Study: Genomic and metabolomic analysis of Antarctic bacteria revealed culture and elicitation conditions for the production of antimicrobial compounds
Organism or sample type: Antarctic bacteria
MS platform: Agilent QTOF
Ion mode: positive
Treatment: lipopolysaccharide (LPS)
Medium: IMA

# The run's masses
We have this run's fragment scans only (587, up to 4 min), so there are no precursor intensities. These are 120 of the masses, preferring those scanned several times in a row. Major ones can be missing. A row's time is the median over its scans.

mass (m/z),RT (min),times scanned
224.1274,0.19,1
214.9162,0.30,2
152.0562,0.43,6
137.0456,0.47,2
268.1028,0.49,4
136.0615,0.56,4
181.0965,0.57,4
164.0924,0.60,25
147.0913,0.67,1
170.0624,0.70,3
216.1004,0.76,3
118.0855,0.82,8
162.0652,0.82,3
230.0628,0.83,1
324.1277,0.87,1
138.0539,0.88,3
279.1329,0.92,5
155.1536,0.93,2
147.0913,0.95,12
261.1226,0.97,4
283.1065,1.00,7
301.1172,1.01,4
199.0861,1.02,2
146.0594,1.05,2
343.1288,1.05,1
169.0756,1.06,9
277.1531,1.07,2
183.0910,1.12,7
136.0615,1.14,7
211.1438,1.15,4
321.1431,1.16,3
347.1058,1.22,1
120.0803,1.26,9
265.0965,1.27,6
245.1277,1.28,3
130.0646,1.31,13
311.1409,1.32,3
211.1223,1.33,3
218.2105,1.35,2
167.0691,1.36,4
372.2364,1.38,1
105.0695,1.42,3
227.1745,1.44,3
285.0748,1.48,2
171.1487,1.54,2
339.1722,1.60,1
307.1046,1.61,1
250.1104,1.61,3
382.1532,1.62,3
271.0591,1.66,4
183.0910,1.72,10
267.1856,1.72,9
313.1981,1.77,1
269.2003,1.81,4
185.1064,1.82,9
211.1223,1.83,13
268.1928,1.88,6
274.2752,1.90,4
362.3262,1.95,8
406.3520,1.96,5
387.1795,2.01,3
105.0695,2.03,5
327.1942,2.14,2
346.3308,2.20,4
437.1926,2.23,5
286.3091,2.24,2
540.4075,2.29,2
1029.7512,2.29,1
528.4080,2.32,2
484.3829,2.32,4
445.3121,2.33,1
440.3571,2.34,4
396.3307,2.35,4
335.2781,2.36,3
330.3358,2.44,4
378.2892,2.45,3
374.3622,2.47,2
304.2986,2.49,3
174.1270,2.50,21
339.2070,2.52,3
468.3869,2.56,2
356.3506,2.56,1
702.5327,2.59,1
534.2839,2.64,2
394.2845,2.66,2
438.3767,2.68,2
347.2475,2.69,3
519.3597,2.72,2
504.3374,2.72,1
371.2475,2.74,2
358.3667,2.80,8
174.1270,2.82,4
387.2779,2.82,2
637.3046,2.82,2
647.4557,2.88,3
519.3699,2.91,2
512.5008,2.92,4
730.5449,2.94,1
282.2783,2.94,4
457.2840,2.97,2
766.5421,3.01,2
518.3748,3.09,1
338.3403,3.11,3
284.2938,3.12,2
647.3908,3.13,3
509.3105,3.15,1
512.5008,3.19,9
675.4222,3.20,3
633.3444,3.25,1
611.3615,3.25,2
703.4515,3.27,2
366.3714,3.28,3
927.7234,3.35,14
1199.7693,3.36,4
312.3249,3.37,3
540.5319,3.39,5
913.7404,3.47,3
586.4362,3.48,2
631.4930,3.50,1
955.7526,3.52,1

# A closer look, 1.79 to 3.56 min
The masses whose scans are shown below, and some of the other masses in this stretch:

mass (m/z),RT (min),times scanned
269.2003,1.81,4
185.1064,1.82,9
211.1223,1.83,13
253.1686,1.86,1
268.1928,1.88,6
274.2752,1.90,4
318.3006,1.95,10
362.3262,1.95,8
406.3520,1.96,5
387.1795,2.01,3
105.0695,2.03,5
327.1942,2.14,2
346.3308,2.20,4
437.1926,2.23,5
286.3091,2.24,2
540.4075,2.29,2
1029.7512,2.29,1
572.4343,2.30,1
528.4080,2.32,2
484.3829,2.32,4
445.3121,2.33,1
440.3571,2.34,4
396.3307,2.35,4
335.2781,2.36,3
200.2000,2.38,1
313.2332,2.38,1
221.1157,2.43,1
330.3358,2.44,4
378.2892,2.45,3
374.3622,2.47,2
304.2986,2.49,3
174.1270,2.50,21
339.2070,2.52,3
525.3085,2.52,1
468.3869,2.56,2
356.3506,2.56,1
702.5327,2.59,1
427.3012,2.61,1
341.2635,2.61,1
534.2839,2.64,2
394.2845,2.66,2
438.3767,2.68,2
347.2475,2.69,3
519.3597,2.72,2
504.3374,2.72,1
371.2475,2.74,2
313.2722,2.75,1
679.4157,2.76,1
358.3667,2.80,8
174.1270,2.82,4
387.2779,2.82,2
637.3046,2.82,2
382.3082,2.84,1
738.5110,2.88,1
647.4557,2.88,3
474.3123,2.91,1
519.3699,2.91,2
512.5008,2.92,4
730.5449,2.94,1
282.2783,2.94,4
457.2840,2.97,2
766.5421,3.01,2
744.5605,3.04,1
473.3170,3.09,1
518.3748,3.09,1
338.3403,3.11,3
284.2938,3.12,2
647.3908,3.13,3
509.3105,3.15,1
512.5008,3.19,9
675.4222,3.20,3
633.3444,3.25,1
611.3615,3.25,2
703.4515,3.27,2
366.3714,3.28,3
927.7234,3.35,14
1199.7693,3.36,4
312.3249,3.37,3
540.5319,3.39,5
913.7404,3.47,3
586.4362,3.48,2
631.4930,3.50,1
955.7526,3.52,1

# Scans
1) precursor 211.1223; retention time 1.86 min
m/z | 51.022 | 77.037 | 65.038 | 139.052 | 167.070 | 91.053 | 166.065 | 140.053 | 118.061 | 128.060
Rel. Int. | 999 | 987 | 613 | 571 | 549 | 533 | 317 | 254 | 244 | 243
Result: Likely formula C14H14N2 ([M+H]+, ion C14H15N2+).
Annotated peaks:
  166.065 C12H8N+ (loss of C2H7N)
  139.052 C11H7+ (loss of C3H8N2)
  91.053 C7H7+
  77.037 C6H5+
  65.038 C5H5+
  51.022 C4H3+
Ranked candidates for C14H14N2 [M+H]+:
  N,N-diphenylaziridin-1-amine, c1ccc(N(c2ccccc2)N2CC2)cc1: 0.07
  2-ethenyl-1,1-diphenylhydrazine, C=CNN(c1ccccc1)c1ccccc1: 0.05
  none of these: 0.88

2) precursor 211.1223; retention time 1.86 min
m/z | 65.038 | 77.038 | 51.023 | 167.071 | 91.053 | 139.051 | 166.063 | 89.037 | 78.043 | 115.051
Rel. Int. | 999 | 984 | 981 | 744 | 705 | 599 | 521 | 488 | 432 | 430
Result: Likely formula C14H14N2 ([M+H]+, ion C14H15N2+).
Annotated peaks:
  91.053 C7H7+
  77.038 C6H5+
  65.038 C5H5+
  51.023 C4H3+
Ranked candidates for C14H14N2 [M+H]+:
  N,N-diphenylaziridin-1-amine, c1ccc(N(c2ccccc2)N2CC2)cc1: 0.07
  2-ethenyl-1,1-diphenylhydrazine, C=CNN(c1ccccc1)c1ccccc1: 0.05
  none of these: 0.88

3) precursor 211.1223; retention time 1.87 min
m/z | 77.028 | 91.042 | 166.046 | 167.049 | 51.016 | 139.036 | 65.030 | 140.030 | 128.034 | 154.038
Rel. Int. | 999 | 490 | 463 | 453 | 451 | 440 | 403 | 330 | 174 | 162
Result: Ion formula C14H15N2+; adduct and structure open. A better scan would help confirm this. Much of the strong signal is not assigned to this ion.

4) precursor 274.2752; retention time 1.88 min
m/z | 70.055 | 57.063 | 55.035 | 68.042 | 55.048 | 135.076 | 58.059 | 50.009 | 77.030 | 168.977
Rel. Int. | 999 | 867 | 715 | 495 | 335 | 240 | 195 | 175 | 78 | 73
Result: Ion formula C16H36NO2+; adduct and structure open. A better scan would help confirm this. Much of the strong signal is not assigned to this ion.

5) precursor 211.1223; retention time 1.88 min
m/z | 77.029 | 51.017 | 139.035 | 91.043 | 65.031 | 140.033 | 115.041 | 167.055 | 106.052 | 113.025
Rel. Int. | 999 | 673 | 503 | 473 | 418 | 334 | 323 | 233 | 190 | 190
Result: Ion formula probably C14H15N2+. A better scan would help confirm this. Much of the strong signal is not assigned to this ion.

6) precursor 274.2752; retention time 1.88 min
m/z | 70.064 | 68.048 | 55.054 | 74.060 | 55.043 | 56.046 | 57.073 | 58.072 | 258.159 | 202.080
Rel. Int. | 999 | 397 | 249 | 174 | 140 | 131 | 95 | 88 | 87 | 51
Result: Likely formula C16H35NO2 ([M+H]+, ion C16H36NO2+). A better scan would help confirm this.
Annotated peaks:
  74.060 C3H8NO+
  70.064 C4H8N+
  68.048 C4H6N+
  55.054 C4H7+
Ranked candidates for C16H35NO2 [M+H]+:
  Lauryldiethanolamine, CCCCCCCCCCCCN(CCO)CCO: 0.41
  none of these: 0.59

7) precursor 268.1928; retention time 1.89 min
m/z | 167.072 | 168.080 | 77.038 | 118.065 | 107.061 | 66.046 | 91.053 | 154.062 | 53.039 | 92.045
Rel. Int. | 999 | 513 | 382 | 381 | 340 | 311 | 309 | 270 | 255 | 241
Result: Small ions: 53.039 C4H5+.

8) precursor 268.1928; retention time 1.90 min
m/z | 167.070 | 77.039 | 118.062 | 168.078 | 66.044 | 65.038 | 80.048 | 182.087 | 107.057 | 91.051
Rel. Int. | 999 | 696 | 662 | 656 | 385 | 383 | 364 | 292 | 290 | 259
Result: Small ions: 77.039 C6H5+.

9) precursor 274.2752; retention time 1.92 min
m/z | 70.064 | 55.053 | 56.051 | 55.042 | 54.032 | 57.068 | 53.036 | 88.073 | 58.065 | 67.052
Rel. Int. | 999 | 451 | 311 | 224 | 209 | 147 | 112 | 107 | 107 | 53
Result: Likely Lauryldiethanolamine, CCCCCCCCCCCCN(CCO)CCO or a close isomer (C16H35NO2, [M+H]+). Likely class: Organonitrogen compounds.
Annotated peaks:
  70.064 C4H8N+
  58.065 C3H8N+
  56.051 C3H6N+
  55.053 C4H7+
  54.032 C3H4N+

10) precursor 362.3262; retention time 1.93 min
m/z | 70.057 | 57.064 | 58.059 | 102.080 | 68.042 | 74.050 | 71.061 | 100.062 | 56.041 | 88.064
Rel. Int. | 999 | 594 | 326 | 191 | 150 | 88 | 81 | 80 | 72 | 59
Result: Ion formula probably C20H44NO4+. A better scan would help confirm this. Much of the strong signal is not assigned to this ion.

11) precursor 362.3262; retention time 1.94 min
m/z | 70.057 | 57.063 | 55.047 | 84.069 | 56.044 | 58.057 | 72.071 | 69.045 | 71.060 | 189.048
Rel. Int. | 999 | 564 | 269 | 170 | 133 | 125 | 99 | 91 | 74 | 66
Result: Ion formula C20H44NO4+; adduct and structure open. A better scan would help confirm this. Much of the strong signal is not assigned to this ion.

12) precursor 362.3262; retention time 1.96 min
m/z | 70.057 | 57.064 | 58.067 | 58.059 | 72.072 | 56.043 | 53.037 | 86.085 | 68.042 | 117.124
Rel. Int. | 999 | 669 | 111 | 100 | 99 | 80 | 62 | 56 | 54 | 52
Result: Ion formula probably C20H44NO4+. A better scan would help confirm this. Much of the strong signal is not assigned to this ion.

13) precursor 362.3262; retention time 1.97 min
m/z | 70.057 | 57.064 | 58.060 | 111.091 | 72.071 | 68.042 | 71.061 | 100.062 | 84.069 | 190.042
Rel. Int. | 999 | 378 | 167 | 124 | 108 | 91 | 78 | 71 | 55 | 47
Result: Ion formula probably C20H44NO4+. A better scan would help confirm this. Much of the strong signal is not assigned to this ion.

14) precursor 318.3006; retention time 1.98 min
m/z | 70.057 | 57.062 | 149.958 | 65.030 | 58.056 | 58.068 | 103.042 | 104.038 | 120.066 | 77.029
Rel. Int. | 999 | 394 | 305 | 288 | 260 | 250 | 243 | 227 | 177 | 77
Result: Ion formula probably C18H40NO3+. A better scan would help confirm this. Much of the strong signal is not assigned to this ion.

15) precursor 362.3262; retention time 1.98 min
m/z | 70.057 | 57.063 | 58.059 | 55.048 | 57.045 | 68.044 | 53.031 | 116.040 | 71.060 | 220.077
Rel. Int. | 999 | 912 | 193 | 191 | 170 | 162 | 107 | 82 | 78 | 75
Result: Ion formula probably C20H44NO4+. A better scan would help confirm this. Much of the strong signal is not assigned to this ion.

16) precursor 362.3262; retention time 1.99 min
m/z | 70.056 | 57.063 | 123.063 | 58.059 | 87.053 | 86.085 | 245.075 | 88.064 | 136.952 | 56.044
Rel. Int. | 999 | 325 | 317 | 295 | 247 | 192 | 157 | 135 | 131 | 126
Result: Ion formula probably C20H44NO4+. A better scan would help confirm this. Much of the strong signal is not assigned to this ion.

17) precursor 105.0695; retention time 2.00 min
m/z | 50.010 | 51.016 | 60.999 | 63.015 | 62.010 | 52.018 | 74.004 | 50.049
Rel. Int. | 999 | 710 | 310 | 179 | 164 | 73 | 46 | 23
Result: Ion formula C8H9+; adduct and structure open. Much of the strong signal is not assigned to this ion.

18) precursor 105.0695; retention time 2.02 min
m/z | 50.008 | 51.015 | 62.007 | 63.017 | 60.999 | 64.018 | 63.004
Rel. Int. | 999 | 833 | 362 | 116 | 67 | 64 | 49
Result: Ion formula C8H9+; adduct and structure open. Much of the strong signal is not assigned to this ion.

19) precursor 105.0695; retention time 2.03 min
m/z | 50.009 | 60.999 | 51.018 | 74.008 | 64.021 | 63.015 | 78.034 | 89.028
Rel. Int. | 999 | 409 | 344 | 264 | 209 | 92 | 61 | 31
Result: Ion formula C8H9+; adduct and structure open. Much of the strong signal is not assigned to this ion.

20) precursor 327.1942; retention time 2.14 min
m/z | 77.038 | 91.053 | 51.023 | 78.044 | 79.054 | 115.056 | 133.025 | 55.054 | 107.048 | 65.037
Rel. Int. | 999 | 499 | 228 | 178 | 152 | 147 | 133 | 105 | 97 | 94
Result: Likely formula C21H26O3 ([M+H]+, ion C21H27O3+).
Annotated peaks:
  107.048 C7H7O+
  91.053 C7H7+
  79.054 C6H7+
  77.038 C6H5+
  65.037 C5H5+
  55.054 C4H7+
  51.023 C4H3+

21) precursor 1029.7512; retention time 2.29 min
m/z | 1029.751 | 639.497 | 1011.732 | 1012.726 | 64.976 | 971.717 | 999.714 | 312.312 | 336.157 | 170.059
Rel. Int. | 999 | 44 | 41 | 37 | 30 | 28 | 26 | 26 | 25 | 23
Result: Precursor loses NH3 to 1012.726.

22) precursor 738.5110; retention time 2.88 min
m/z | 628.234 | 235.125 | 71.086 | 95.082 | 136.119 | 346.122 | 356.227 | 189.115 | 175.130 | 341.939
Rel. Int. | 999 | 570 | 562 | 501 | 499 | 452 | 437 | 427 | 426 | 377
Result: Small ions: 71.086 C5H11+.

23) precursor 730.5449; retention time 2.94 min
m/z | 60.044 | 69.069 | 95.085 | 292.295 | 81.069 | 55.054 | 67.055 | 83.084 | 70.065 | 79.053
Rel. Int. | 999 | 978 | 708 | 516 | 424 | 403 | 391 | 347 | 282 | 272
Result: Small ions: 83.084 C6H11+, 70.065 C4H8N+, 69.069 C5H9+, 67.055 C5H7+, 60.044 C2H6NO+, 55.054 C4H7+. Commonly read as 70.065 (proline immonium), though other structures fit.

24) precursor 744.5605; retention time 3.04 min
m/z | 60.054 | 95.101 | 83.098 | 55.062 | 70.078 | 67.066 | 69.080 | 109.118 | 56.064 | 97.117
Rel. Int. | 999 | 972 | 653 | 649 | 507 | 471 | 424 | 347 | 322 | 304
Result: Unassigned.

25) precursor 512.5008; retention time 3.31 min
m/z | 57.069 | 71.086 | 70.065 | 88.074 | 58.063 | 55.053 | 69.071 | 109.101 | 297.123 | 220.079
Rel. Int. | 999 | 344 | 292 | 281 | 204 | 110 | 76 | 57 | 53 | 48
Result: Ranked ion formulas (unconfirmed): C32H66NO3+ 0.77. If C32H66NO3+: fragments: 109.101 C8H13+, 71.086 C5H11+, 70.065 C4H8N+, 69.071 C5H9+, 58.063 C3H8N+, 57.069 C4H9+, 55.053 C4H7+.

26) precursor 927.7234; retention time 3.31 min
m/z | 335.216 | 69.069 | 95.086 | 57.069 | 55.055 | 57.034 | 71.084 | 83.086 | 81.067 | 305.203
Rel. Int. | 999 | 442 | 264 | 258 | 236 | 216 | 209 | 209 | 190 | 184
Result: Ion formula probably C55H100NaO9+.
Annotated peaks:
  335.216 C18H32NaO4+
  95.086 C7H11+
  83.086 C6H11+
  71.084 C5H11+
  69.069 C5H9+
  57.069 C4H9+
  57.034 C3H5O+
  55.055 C4H7+

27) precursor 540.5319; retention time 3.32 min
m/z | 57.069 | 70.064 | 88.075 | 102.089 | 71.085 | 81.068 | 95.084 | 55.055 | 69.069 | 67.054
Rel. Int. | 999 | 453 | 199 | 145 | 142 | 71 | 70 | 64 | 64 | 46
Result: Ranked ion formulas (unconfirmed): C34H70NO3+ 0.73. The first would be C34H69NO3 as [M+H]+. If C34H70NO3+: peaks explained: 95.084 C7H11+, 88.075 C4H10NO+, 81.068 C6H9+, 71.085 C5H11+, 70.064 C4H8N+, 69.069 C5H9+, 67.054 C5H7+, 57.069 C4H9+, 55.055 C4H7+.

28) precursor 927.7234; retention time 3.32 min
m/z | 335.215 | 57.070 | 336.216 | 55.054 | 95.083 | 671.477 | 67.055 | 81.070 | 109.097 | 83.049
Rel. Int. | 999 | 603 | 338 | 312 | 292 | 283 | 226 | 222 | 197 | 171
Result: Ion formula probably C55H100NaO9+.
Annotated peaks:
  335.215 C18H32NaO4+
  83.049 C5H7O+
  81.070 C6H9+
  67.055 C5H7+
  57.070 C4H9+
  55.054 C4H7+

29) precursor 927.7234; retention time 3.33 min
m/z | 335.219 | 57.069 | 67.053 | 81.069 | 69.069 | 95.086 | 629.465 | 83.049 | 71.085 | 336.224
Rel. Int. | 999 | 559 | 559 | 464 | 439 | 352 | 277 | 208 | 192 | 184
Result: Ion formula probably C55H100NaO9+.
Annotated peaks:
  629.465 C35H65O9+
  95.086 C7H11+
  83.049 C5H7O+
  71.085 C5H11+
  69.069 C5H9+
  67.053 C5H7+
  57.069 C4H9+

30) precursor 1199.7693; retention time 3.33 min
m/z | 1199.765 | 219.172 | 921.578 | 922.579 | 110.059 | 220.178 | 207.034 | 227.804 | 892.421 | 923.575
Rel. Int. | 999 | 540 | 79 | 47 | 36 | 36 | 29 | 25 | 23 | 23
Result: [M+Na]+ of C73H108O12, probably Antioxidant 1010, CC(C)(C)c1cc(CCC(=O)OCC(COC(=O)CCc2cc(C(C)(C)C)c(O)c(C(C)(C)C)c2)(COC(=O)CCc2cc(C(C)(C)C)c(O)c(C(C)(C)C)c2)COC(=O)CCc2cc(C(C)(C)C)c(O)c(C(C)(C)C)c2)cc(C(C)(C)C)c1O. Likely class: Carboxylic acids and derivatives.
Ranked candidates for C73H108O12 [M+Na]+:
  Antioxidant 1010, CC(C)(C)c1cc(CCC(=O)OCC(COC(=O)CCc2cc(C(C)(C)C)c(O)c(C(C)(C)C)c2)(COC(=O)CCc2cc(C(C)(C)C)c(O)c(C(C)(C)C)c2)COC(=O)CCc2cc(C(C)(C)C)c(O)c(C(C)(C)C)c2)cc(C(C)(C)C)c1O: 0.87
  none of these: 0.13

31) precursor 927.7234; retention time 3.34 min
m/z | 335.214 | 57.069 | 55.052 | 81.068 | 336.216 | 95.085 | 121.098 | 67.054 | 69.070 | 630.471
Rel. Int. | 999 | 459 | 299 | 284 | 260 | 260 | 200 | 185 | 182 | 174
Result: Ion formula probably C55H100NaO9+.
Annotated peaks:
  95.085 C7H11+
  69.070 C5H9+
  67.054 C5H7+
  57.069 C4H9+

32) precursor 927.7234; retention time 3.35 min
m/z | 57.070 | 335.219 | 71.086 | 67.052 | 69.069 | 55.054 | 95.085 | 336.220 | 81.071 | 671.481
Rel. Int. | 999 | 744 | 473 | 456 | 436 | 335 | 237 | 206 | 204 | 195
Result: Ion formula probably C55H100NaO9+.
Annotated peaks:
  671.481 C39H68NaO7+
  95.085 C7H11+
  71.086 C5H11+
  69.069 C5H9+
  57.070 C4H9+
  55.054 C4H7+

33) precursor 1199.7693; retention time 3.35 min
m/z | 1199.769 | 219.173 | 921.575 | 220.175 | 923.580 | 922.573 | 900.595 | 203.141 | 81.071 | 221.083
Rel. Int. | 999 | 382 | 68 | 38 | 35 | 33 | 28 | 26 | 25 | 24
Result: [M+Na]+ of C73H108O12, probably Antioxidant 1010, CC(C)(C)c1cc(CCC(=O)OCC(COC(=O)CCc2cc(C(C)(C)C)c(O)c(C(C)(C)C)c2)(COC(=O)CCc2cc(C(C)(C)C)c(O)c(C(C)(C)C)c2)COC(=O)CCc2cc(C(C)(C)C)c(O)c(C(C)(C)C)c2)cc(C(C)(C)C)c1O. Likely class: Carboxylic acids and derivatives.
Ranked candidates for C73H108O12 [M+Na]+:
  Antioxidant 1010, CC(C)(C)c1cc(CCC(=O)OCC(COC(=O)CCc2cc(C(C)(C)C)c(O)c(C(C)(C)C)c2)(COC(=O)CCc2cc(C(C)(C)C)c(O)c(C(C)(C)C)c2)COC(=O)CCc2cc(C(C)(C)C)c(O)c(C(C)(C)C)c2)cc(C(C)(C)C)c1O: 0.87
  none of these: 0.13

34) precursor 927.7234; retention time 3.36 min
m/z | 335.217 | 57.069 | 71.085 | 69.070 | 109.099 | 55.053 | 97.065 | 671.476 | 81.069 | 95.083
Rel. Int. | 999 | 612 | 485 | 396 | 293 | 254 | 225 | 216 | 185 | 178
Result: Ion formula probably C55H100NaO9+.
Annotated peaks:
  97.065 C6H9O+
  81.069 C6H9+
  71.085 C5H11+
  69.070 C5H9+
  57.069 C4H9+
  55.053 C4H7+

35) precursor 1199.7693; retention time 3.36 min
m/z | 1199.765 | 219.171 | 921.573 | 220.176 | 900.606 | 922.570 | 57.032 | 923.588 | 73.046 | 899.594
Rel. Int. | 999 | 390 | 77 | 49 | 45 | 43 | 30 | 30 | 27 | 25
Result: [M+Na]+ of C73H108O12, probably Antioxidant 1010, CC(C)(C)c1cc(CCC(=O)OCC(COC(=O)CCc2cc(C(C)(C)C)c(O)c(C(C)(C)C)c2)(COC(=O)CCc2cc(C(C)(C)C)c(O)c(C(C)(C)C)c2)COC(=O)CCc2cc(C(C)(C)C)c(O)c(C(C)(C)C)c2)cc(C(C)(C)C)c1O. Likely class: Carboxylic acids and derivatives.
Annotated peaks:
  1199.765 C73H108NaO12+ (precursor)
  57.032 C3H5O+
Ranked candidates for C73H108O12 [M+Na]+:
  Antioxidant 1010, CC(C)(C)c1cc(CCC(=O)OCC(COC(=O)CCc2cc(C(C)(C)C)c(O)c(C(C)(C)C)c2)(COC(=O)CCc2cc(C(C)(C)C)c(O)c(C(C)(C)C)c2)COC(=O)CCc2cc(C(C)(C)C)c(O)c(C(C)(C)C)c2)cc(C(C)(C)C)c1O: 0.87
  none of these: 0.13

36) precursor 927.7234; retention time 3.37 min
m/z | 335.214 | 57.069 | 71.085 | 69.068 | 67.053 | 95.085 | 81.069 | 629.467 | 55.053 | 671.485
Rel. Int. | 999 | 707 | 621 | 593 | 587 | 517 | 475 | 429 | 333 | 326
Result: Ion formula probably C55H100NaO9+.
Annotated peaks:
  671.485 C39H68NaO7+
  629.467 C37H66NaO6+
  95.085 C7H11+
  81.069 C6H9+
  71.085 C5H11+
  69.068 C5H9+
  67.053 C5H7+
  57.069 C4H9+
  55.053 C4H7+

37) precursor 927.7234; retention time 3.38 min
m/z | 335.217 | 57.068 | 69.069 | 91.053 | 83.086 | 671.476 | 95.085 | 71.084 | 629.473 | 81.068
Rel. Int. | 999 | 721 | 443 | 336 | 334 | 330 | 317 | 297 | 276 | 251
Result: Ion formula probably C55H100NaO9+.
Annotated peaks:
  95.085 C7H11+
  83.086 C6H11+
  71.084 C5H11+
  69.069 C5H9+
  57.068 C4H9+

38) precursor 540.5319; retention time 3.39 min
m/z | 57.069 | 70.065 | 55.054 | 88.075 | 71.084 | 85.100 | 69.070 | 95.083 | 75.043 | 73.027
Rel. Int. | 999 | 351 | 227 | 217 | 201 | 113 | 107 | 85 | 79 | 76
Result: Ranked ion formulas (unconfirmed): C34H70NO3+ 0.82. The first would be C34H69NO3 as [M+H]+. If C34H70NO3+: peaks explained: 88.075 C4H10NO+, 85.100 C6H13+, 75.043 C3H7O2+, 73.027 C3H5O2+, 71.084 C5H11+, 70.065 C4H8N+, 69.070 C5H9+, 57.069 C4H9+, 55.054 C4H7+.

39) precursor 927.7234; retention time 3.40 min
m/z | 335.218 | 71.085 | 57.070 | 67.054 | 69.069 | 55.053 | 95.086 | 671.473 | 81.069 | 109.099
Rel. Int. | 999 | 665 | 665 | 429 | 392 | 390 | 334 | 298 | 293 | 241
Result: Ion formula probably C57H99O9+.
Annotated peaks:
  335.218 C20H31O4+
  109.099 C8H13+
  95.086 C7H11+
  81.069 C6H9+
  71.085 C5H11+
  69.069 C5H9+
  67.054 C5H7+
  57.070 C4H9+
  55.053 C4H7+

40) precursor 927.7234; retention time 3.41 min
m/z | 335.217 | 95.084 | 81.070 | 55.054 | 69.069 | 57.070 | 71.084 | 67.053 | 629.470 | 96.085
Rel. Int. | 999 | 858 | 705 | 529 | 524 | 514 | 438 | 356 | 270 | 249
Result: Ion formula probably C55H100NaO9+.
Annotated peaks:
  335.217 C18H32NaO4+
  81.070 C6H9+
  71.084 C5H11+
  69.069 C5H9+
  57.070 C4H9+
  55.054 C4H7+

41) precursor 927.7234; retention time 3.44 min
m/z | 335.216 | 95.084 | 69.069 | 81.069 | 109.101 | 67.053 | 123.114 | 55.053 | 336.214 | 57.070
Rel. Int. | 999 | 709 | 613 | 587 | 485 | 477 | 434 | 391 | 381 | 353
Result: Ion formula probably C55H100NaO9+.
Annotated peaks:
  335.216 C18H32NaO4+
  109.101 C8H13+
  69.069 C5H9+
  57.070 C4H9+
  55.053 C4H7+

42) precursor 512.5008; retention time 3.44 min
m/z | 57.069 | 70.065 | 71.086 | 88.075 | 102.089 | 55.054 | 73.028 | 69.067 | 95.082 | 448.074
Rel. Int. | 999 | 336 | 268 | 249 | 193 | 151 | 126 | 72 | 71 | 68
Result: Ranked ion formulas (unconfirmed): C32H66NO3+ 0.70. If C32H66NO3+: fragment formulas: 88.075 C4H10NO+, 73.028 C3H5O2+, 71.086 C5H11+, 70.065 C4H8N+, 57.069 C4H9+, 55.054 C4H7+.

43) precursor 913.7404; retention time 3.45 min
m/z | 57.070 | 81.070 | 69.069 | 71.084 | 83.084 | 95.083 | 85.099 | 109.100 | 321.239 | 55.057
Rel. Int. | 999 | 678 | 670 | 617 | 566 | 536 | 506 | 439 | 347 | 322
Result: Ion formula probably C55H102NaO8+.
Annotated peaks:
  109.100 C8H13+
  83.084 C6H11+
  81.070 C6H9+
  69.069 C5H9+
  57.070 C4H9+

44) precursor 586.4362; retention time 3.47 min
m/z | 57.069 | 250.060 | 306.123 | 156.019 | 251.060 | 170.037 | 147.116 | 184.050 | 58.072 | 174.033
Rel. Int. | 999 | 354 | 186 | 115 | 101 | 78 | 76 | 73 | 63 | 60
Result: Ion formula probably C36H61NO3P+. Likely class: Benzene and substituted derivatives.
Annotated peaks:
  306.123 C16H21NO3P+
  250.060 C12H13NO3P+
  147.116 C11H15+
  57.069 C4H9+

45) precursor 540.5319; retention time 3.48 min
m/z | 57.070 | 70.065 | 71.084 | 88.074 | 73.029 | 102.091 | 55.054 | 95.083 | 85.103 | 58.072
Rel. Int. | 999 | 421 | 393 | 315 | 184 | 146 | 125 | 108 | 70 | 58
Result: Ranked ion formulas (unconfirmed): C34H70NO3+ 0.76. The first would be C34H69NO3 as [M+H]+. If C34H70NO3+: assigned product ions: 102.091 C5H12NO+, 88.074 C4H10NO+, 73.029 C3H5O2+, 71.084 C5H11+, 70.065 C4H8N+, 57.070 C4H9+, 55.054 C4H7+.

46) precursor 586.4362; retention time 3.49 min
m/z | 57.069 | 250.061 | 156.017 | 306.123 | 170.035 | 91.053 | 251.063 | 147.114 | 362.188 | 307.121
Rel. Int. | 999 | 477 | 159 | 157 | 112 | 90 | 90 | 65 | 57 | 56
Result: Ion formula probably C36H61NO3P+. Likely class: Benzene and substituted derivatives.
Annotated peaks:
  362.188 C20H29NO3P+
  306.123 C16H21NO3P+
  250.061 C12H13NO3P+
  91.053 C7H7+
  57.069 C4H9+

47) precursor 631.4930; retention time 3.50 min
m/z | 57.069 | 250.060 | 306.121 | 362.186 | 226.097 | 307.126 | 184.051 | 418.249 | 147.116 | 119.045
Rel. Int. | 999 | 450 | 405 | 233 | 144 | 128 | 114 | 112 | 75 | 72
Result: Small ions: 57.069 C4H9+.

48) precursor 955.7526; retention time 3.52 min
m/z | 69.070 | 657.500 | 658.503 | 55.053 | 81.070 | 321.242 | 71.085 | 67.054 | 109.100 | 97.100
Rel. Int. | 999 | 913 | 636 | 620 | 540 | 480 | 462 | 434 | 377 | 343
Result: Likely formula C57H104O9 ([M+Na]+, ion C57H104NaO9+). Likely class: Glycerolipids.
Annotated peaks:
  109.100 C8H13+
  97.100 C7H13+
  81.070 C6H9+
  71.085 C5H11+
  69.070 C5H9+
  67.054 C5H7+
  55.053 C4H7+

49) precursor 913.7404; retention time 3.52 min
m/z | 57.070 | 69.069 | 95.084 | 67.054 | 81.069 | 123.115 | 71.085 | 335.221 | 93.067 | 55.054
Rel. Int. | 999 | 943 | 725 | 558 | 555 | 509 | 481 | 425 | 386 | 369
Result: Ion formula probably C55H102NaO8+.
Annotated peaks:
  71.085 C5H11+
  69.069 C5H9+
  67.054 C5H7+
  57.070 C4H9+
  55.054 C4H7+

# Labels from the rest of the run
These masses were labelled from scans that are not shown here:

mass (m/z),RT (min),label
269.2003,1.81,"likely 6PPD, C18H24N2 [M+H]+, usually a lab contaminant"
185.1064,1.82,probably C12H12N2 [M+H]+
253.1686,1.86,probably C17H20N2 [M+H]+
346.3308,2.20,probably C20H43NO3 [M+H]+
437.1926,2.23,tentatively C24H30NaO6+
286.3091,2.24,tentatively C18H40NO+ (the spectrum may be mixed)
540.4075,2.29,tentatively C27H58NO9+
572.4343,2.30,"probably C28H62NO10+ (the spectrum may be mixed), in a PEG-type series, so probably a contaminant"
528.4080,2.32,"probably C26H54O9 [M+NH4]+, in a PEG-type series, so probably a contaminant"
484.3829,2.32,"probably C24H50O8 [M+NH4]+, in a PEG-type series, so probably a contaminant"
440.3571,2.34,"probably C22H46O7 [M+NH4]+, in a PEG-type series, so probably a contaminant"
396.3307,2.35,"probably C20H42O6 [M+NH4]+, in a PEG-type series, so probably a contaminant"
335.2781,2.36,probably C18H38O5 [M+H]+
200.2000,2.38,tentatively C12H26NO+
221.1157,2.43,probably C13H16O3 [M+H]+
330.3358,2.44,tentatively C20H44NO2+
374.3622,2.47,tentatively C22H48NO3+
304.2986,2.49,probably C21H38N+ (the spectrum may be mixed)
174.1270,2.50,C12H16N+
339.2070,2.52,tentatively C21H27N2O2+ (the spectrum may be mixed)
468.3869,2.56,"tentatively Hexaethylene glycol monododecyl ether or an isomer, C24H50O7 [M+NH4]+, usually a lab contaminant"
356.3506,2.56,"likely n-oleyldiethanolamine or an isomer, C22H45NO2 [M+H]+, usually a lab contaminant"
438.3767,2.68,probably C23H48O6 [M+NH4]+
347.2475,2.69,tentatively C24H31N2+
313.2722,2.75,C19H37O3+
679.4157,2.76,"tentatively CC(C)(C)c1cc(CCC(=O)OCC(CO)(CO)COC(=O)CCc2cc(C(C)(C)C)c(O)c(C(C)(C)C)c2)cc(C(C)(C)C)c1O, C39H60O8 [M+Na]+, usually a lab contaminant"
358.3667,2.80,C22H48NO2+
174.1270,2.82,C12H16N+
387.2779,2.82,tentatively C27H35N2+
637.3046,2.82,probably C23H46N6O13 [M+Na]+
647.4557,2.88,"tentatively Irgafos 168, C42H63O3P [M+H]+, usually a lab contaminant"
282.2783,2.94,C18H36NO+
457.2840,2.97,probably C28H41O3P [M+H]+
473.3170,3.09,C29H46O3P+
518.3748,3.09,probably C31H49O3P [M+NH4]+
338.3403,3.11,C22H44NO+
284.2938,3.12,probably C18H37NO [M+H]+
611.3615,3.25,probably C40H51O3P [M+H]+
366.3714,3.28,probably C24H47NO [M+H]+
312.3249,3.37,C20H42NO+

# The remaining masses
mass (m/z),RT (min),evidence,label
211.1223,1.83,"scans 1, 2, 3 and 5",probably C14H14N2 [M+H]+
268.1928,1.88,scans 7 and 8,unassigned
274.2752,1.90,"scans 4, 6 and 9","likely Lauryldiethanolamine or an isomer, C16H35NO2 [M+H]+, usually a lab contaminant"
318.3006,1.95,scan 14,tentatively C18H40NO3+ (the spectrum may be mixed)
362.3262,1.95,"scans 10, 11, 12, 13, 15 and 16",tentatively C20H44NO4+ (the spectrum may be mixed)
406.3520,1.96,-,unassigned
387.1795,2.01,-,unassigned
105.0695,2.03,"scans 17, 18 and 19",probably C8H9+ (the spectrum may be mixed)
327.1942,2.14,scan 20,probably C21H26O3 [M+H]+
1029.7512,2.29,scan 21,unassigned
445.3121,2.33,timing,"probably [M+Na]+ of the molecule that gives 440.3571 (C22H46O7), in a PEG-type series, so probably a contaminant"
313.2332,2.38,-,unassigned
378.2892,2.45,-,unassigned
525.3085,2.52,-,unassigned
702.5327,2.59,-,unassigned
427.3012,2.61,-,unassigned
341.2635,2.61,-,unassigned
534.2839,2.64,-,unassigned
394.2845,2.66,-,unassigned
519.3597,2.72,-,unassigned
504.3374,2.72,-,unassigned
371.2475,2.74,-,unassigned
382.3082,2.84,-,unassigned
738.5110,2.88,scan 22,unassigned
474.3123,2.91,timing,probably [M+NH4]+ of the molecule that gives 457.2840 (C28H41O3P)
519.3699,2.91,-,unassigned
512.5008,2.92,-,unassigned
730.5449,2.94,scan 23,unassigned
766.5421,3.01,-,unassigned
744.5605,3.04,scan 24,unassigned
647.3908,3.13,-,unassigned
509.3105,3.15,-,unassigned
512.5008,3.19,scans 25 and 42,unassigned
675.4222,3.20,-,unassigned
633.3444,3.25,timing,probably [M+Na]+ of the molecule that gives 611.3615 (C40H51O3P)
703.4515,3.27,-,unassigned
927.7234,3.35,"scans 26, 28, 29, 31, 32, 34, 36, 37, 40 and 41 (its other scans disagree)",tentatively C55H100NaO9+
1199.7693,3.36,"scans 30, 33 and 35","likely Antioxidant 1010, C73H108O12 [M+Na]+, usually a lab contaminant"
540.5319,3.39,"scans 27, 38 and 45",unassigned
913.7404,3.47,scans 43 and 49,tentatively C55H102NaO8+
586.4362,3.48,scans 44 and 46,tentatively C36H61NO3P+
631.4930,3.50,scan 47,unassigned
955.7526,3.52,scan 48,probably C57H104O9 [M+Na]+

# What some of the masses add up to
- At 2.34 min, 2 masses probably come from one molecule, C22H46O7, in a PEG-type series, so probably a contaminant: 440.3571 [M+NH4]+ and 445.3121 [M+Na]+.
- At 2.97 min, 2 masses probably come from one molecule, C28H41O3P: 457.2840 [M+H]+ and 474.3123 [M+NH4]+.
- At 3.25 min, 2 masses probably come from one molecule, C40H51O3P: 611.3615 [M+H]+ and 633.3444 [M+Na]+.